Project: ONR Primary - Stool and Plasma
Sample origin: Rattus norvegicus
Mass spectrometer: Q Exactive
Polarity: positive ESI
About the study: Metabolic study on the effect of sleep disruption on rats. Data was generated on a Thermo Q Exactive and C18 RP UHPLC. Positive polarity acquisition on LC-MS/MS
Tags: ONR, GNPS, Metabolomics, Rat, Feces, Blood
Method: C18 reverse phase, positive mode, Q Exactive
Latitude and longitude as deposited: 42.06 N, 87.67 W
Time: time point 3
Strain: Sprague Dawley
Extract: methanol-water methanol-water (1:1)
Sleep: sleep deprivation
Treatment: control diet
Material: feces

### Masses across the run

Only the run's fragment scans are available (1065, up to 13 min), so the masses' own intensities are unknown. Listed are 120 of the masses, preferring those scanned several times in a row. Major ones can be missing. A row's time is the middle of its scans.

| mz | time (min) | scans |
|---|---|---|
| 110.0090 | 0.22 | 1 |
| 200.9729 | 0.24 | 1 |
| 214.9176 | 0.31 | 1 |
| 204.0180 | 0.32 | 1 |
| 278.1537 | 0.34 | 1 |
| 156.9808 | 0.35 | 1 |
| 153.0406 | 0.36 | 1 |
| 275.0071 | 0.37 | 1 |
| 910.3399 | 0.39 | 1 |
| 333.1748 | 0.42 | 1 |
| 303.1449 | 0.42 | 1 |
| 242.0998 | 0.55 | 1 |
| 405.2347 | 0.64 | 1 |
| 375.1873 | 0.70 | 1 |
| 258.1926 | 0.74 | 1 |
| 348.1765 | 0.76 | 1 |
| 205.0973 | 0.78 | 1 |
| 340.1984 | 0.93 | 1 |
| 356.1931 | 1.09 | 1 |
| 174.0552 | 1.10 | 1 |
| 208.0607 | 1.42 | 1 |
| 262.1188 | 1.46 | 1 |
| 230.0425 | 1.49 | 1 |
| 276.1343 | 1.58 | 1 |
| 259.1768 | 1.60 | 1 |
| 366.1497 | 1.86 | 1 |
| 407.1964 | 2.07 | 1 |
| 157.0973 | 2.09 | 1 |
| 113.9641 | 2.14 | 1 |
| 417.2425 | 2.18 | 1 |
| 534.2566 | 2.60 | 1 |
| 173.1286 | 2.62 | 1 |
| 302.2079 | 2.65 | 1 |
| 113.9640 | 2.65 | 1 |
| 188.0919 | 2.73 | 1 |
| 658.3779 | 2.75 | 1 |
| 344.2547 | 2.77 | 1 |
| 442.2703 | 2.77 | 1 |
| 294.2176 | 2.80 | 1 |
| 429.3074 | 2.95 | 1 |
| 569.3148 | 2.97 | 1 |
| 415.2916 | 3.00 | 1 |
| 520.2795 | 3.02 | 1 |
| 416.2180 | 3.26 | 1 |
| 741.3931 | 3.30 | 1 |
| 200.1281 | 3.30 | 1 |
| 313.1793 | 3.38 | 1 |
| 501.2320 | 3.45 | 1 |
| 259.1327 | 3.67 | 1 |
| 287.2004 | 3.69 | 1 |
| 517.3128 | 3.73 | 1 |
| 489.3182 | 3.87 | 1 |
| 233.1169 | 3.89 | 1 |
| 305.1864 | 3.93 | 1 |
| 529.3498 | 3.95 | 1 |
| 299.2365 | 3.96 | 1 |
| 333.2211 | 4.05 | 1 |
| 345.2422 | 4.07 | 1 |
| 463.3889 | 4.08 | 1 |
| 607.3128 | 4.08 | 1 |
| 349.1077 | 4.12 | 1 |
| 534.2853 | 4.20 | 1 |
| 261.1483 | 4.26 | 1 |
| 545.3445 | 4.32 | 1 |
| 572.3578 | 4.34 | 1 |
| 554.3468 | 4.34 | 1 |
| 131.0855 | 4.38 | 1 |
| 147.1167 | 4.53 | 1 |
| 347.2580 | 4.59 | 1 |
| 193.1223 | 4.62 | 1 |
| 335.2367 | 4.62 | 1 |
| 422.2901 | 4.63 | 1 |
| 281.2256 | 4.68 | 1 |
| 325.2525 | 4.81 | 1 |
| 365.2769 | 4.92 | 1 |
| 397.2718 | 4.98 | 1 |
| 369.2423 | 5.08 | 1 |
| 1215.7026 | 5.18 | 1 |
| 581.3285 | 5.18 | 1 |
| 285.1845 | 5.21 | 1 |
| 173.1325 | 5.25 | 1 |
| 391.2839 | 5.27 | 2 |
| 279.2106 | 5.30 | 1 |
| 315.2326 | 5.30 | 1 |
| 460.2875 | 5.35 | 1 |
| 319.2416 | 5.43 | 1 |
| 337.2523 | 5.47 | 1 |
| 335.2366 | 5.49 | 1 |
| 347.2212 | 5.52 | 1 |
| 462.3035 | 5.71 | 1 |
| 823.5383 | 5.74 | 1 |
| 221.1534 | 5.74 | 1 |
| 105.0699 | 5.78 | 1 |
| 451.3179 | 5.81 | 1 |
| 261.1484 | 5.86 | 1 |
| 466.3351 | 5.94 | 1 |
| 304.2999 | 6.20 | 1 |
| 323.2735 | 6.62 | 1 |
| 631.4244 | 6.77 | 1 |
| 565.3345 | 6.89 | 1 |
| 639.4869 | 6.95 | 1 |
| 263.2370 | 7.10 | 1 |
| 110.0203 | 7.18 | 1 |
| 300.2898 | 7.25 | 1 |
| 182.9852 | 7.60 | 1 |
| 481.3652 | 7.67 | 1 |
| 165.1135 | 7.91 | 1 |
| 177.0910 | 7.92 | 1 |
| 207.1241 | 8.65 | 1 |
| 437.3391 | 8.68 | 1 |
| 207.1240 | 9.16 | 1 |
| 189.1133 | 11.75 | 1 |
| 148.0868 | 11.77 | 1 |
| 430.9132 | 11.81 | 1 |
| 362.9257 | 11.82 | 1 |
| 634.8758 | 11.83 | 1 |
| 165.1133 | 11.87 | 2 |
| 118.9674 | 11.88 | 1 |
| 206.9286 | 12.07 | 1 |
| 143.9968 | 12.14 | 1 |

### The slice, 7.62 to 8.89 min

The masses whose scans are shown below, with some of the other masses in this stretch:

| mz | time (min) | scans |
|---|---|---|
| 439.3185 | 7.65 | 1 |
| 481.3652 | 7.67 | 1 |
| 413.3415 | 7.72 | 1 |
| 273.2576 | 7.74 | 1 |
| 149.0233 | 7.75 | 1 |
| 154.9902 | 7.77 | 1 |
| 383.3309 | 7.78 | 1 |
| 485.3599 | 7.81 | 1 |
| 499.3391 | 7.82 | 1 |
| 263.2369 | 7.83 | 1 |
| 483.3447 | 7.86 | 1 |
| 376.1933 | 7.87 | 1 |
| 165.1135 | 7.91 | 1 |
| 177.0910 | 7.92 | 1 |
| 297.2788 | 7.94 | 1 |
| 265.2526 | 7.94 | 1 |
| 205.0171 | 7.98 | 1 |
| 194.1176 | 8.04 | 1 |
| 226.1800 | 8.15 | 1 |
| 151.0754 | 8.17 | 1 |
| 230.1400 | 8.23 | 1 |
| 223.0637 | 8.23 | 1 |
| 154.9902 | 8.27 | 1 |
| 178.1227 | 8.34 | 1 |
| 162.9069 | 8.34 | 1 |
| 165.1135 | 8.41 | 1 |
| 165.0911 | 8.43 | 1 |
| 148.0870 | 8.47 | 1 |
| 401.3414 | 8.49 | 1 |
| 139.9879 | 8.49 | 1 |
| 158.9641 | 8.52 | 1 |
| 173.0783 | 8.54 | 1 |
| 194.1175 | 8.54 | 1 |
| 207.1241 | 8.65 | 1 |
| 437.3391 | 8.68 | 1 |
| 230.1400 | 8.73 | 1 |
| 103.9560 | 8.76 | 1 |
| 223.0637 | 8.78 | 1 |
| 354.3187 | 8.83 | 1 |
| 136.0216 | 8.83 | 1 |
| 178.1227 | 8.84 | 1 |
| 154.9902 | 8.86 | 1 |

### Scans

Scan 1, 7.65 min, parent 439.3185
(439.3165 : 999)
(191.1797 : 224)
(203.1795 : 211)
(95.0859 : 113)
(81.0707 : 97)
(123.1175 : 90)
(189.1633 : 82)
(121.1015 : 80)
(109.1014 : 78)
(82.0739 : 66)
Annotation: By mass alone: 123.1175 C9H15+, 121.1015 C9H13+, 109.1014 C8H13+, 95.0859 C7H11+.

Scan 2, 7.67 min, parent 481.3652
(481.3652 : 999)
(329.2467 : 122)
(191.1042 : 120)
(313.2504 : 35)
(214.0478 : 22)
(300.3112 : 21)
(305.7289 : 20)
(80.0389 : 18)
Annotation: Ion formula probably C30H50NaO3+.
Peak formulas, by exact mass:
  191.1042 C10H16NaO2+
  313.2504 C20H34NaO+
  329.2467 C22H33O2+
  481.3652 C30H50NaO3+ (precursor)

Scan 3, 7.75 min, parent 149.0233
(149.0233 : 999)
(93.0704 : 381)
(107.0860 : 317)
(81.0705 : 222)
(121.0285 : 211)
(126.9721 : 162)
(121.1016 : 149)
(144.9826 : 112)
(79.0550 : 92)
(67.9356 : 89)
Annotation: Ion formula probably C8H5O3+.

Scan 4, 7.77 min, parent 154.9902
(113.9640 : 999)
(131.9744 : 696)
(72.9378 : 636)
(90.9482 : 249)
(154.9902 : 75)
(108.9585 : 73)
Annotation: Likely inorganic or metal-containing ion.

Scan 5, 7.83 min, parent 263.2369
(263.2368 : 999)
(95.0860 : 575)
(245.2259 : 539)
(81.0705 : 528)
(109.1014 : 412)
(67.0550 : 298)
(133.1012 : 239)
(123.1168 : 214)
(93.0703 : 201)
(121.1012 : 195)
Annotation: Ion formula C18H31O+; adduct and structure open. Likely class: Fatty Acyls.
Peak formulas, by exact mass:
  67.0550 C5H7+
  81.0705 C6H9+
  93.0703 C7H9+
  95.0860 C7H11+
  109.1014 C8H13+
  121.1012 C9H13+
  123.1168 C9H15+
  133.1012 C10H13+
  245.2259 C18H29+ (H2O lost)
  263.2368 C18H31O+ (precursor)

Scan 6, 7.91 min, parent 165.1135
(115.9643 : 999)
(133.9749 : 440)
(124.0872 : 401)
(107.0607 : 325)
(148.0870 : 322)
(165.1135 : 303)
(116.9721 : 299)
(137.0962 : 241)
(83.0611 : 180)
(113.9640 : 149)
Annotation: Ion formula probably C8H13N4+.

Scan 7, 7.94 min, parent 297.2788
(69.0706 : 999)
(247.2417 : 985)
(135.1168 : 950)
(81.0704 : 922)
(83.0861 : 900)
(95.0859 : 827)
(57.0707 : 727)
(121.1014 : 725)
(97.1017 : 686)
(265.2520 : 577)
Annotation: A weak lead: FA 18:1 methyl ester, C19H36O2, [M+H]+.
Peak formulas, by exact mass:
  57.0707 C4H9+
  69.0706 C5H9+
  81.0704 C6H9+
  83.0861 C6H11+
  95.0859 C7H11+
  97.1017 C7H13+
  121.1014 C9H13+
  135.1168 C10H15+
  247.2417 C18H31+
  265.2520 C18H33O+ (CH4O lost)

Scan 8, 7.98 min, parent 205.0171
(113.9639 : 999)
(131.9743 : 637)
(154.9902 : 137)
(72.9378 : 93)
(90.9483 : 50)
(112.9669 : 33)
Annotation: Likely inorganic or metal-containing ion.

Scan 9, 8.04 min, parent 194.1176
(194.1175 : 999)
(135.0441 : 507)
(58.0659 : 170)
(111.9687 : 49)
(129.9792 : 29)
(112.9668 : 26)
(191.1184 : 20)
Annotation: Tentatively (4-carboxyphenyl)methyl-trimethylazanium, C[N+](C)(C)Cc1ccc(C(=O)O)cc1 (C11H16NO2, [M]+).
Possible structures for C11H16NO2 [M]+ (probability):
  58% (4-carboxyphenyl)methyl-trimethylazanium, C[N+](C)(C)Cc1ccc(C(=O)O)cc1
  6% (3-carboxyphenyl)methyl-trimethylazanium, C[N+](C)(C)Cc1cccc(C(=O)O)c1
  36% not listed
Peak formulas, by exact mass:
  58.0659 C3H8N+
  135.0441 C8H7O2+ (C3H9N lost)
  194.1175 C11H16NO2+ (precursor)

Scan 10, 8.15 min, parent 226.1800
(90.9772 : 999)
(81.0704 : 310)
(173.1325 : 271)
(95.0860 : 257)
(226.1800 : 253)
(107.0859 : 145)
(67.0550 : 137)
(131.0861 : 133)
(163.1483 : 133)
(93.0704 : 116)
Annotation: Ion formula C13H24NO2+; adduct and structure open. This scan alone may not settle the call.
Peak formulas, by exact mass:
  67.0550 C5H7+
  81.0704 C6H9+
  93.0704 C7H9+
  95.0860 C7H11+
  107.0859 C8H11+
  131.0861 C10H11+
  163.1483 C12H19+ (CH5NO2 lost)
  173.1325 C13H17+ (2 H2O + NH3 lost)
  226.1800 C13H24NO2+ (precursor)

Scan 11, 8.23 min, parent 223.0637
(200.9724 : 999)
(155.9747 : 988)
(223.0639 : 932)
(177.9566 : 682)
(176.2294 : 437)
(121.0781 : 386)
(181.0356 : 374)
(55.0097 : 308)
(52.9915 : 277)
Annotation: Likely metal adduct ion.

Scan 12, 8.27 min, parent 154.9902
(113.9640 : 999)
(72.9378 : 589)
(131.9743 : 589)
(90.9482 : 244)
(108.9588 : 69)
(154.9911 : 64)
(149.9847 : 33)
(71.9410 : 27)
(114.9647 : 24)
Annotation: Likely inorganic or metal-containing ion.

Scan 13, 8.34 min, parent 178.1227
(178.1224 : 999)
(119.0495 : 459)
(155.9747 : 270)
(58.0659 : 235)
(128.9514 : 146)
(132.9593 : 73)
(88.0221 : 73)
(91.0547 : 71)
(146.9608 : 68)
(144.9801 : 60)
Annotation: Ion formula probably C11H16NO+.
Possible structures for C11H16NO [M]+ (probability):
  17% (2-formylphenyl)methyl-trimethylazanium, C[N+](C)(C)Cc1ccccc1C=O
  6% (3-formylphenyl)methyl-trimethylazanium, C[N+](C)(C)Cc1cccc(C=O)c1
  5% trimethyl(phenacyl)azanium, C[N+](C)(C)CC(=O)c1ccccc1
  72% not listed
Peak formulas, by exact mass:
  58.0659 C3H8N+
  91.0547 C7H7+ (C4H9NO lost)
  119.0495 C8H7O+ (C3H9N lost)
  178.1224 C11H16NO+ (precursor)

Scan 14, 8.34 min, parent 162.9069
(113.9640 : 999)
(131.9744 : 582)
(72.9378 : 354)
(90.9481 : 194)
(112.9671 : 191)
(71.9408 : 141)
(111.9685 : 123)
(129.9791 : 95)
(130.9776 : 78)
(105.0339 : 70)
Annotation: Likely inorganic or metal-containing ion.

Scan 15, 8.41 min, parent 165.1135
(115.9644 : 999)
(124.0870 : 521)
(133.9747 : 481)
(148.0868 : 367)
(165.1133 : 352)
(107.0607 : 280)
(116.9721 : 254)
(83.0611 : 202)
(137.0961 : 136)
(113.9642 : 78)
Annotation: Ion formula probably C8H13N4+.

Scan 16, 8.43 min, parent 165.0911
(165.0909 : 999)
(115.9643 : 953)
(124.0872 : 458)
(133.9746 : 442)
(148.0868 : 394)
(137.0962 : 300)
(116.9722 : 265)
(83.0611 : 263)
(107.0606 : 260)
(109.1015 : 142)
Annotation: Ion formula probably C10H13O2+.

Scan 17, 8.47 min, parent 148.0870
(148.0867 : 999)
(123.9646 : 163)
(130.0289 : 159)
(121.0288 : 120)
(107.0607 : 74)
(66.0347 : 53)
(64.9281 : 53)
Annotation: Ion formula C8H10N3+; adduct and structure open. This scan alone may not settle the call.

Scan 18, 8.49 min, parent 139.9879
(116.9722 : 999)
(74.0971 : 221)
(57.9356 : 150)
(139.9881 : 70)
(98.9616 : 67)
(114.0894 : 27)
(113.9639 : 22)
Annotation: Likely inorganic or metal-containing ion.

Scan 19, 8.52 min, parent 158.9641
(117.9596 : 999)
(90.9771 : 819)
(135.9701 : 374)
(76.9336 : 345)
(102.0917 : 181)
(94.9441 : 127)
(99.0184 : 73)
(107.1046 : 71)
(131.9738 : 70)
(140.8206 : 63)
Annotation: Likely salt cluster ion.

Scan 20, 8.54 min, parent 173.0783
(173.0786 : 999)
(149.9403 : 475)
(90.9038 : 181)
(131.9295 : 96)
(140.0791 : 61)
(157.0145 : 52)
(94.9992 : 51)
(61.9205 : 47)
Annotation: Likely inorganic or metal-containing ion.

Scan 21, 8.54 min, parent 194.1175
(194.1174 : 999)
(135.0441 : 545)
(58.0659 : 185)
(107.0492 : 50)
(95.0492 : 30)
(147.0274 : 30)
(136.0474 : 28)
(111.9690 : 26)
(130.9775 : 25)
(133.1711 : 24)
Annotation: Tentatively (4-carboxyphenyl)methyl-trimethylazanium, C[N+](C)(C)Cc1ccc(C(=O)O)cc1 (C11H16NO2, [M]+).
Possible structures for C11H16NO2 [M]+ (probability):
  57% (4-carboxyphenyl)methyl-trimethylazanium, C[N+](C)(C)Cc1ccc(C(=O)O)cc1
  6% (3-carboxyphenyl)methyl-trimethylazanium, C[N+](C)(C)Cc1cccc(C(=O)O)c1
  37% not listed
Peak formulas, by exact mass:
  58.0659 C3H8N+
  95.0492 C6H7O+ (C5H9NO lost)
  107.0492 C7H7O+ (C4H9NO lost)
  135.0441 C8H7O2+ (C3H9N lost)
  194.1174 C11H16NO2+ (precursor)

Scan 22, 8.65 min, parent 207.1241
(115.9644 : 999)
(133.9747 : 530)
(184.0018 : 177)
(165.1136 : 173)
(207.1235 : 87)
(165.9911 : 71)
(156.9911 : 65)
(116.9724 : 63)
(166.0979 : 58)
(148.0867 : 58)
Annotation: Ion formula C10H15N4O+; adduct and structure open. This scan alone may not settle the call. Much of the strong signal is not assigned to this ion.

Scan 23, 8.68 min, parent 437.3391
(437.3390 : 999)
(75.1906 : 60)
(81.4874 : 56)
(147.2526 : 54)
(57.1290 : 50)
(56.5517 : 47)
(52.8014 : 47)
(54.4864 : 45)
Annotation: Ion formula C28H46NaO2+; adduct and structure open. This ion alone may not settle the call.

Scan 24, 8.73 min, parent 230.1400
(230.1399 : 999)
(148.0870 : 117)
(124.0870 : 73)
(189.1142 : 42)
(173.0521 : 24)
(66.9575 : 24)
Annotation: Ion formula probably C12H16N5+.
Peak formulas, by exact mass:
  124.0870 C6H10N3+
  148.0870 C8H10N3+ (C4H6N2 lost)
  189.1142 C10H13N4+ (C2H3N lost)
  230.1399 C12H16N5+ (precursor)

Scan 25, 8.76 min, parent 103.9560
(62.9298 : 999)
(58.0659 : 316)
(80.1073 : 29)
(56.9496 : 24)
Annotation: Likely inorganic or metal-containing ion. This scan alone may not settle the call.

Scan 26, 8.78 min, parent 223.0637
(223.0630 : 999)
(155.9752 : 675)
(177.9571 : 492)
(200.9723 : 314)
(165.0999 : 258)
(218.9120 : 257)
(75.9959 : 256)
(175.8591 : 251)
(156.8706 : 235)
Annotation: Likely inorganic or metal-containing ion. This scan alone may not settle the call.

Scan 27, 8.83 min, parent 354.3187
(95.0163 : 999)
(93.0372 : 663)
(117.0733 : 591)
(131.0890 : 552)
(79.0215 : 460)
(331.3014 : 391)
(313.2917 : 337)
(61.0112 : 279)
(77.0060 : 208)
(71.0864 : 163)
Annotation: Not annotated.

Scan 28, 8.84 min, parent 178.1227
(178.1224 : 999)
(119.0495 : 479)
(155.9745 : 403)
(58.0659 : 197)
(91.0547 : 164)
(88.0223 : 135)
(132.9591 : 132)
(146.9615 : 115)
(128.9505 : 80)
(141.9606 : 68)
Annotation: Ion formula C11H16NO+; adduct and structure open.

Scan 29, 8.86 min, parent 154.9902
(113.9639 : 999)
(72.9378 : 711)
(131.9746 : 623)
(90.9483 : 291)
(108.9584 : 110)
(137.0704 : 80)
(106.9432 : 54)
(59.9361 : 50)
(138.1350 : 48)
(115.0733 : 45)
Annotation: Likely inorganic or metal-containing ion.

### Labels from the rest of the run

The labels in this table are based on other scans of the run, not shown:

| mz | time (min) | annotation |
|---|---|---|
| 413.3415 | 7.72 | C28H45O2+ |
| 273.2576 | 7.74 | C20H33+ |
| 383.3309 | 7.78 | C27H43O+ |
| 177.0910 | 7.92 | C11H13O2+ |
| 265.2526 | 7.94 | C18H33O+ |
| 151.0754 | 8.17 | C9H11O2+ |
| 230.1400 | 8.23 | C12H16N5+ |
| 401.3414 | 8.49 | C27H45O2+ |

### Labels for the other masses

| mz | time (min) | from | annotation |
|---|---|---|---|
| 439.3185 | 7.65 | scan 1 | no label |
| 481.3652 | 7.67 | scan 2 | tentatively C30H50NaO3+ |
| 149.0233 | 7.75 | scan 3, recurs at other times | tentatively C8H5O3+ (perhaps background, or a peak's tail) |
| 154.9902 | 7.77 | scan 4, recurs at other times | probably an inorganic or metal-containing ion (perhaps background, or a peak's tail) |
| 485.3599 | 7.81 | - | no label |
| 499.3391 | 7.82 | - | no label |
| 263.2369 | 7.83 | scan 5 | C18H31O+ |
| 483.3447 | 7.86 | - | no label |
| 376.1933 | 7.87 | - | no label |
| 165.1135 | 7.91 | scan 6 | tentatively C8H13N4+ |
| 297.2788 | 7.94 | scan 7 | tentatively FA 18:1 methyl ester, C19H36O2 [M+H]+ |
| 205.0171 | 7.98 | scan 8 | probably an inorganic or metal-containing ion |
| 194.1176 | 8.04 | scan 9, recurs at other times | tentatively (4-carboxyphenyl)methyl-trimethylazanium, C11H16NO2 [M]+, usually a lab contaminant (perhaps background, or a peak's tail) |
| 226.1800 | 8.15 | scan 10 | probably C13H24NO2+ |
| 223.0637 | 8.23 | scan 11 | probably a metal adduct ion |
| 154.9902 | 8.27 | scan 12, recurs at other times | probably an inorganic or metal-containing ion (perhaps background, or a peak's tail) |
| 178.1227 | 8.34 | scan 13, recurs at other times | tentatively C11H16NO+ (perhaps background, or a peak's tail) |
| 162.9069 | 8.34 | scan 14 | probably an inorganic or metal-containing ion |
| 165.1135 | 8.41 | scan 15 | tentatively C8H13N4+ |
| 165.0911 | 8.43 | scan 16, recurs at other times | tentatively C10H13O2+ (perhaps background, or a peak's tail) |
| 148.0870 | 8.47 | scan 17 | probably C8H10N3+ |
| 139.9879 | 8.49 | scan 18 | probably an inorganic or metal-containing ion |
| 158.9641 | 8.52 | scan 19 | probably a salt cluster ion |
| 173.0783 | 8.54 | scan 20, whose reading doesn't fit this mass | no label |
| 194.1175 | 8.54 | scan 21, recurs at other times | tentatively (4-carboxyphenyl)methyl-trimethylazanium, C11H16NO2 [M]+, usually a lab contaminant (perhaps background, or a peak's tail) |
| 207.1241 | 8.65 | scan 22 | probably C10H15N4O+ (the spectrum may be mixed) |
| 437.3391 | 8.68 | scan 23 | probably C28H46NaO2+ |
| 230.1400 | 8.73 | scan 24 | tentatively C12H16N5+ |
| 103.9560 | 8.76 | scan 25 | probably an inorganic or metal-containing ion |
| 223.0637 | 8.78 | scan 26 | probably an inorganic or metal-containing ion |
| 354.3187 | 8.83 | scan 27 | no label |
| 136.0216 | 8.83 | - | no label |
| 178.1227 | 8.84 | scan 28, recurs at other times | probably C11H16NO+ (perhaps background, or a peak's tail) |
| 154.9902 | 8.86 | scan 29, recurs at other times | probably an inorganic or metal-containing ion (perhaps background, or a peak's tail) |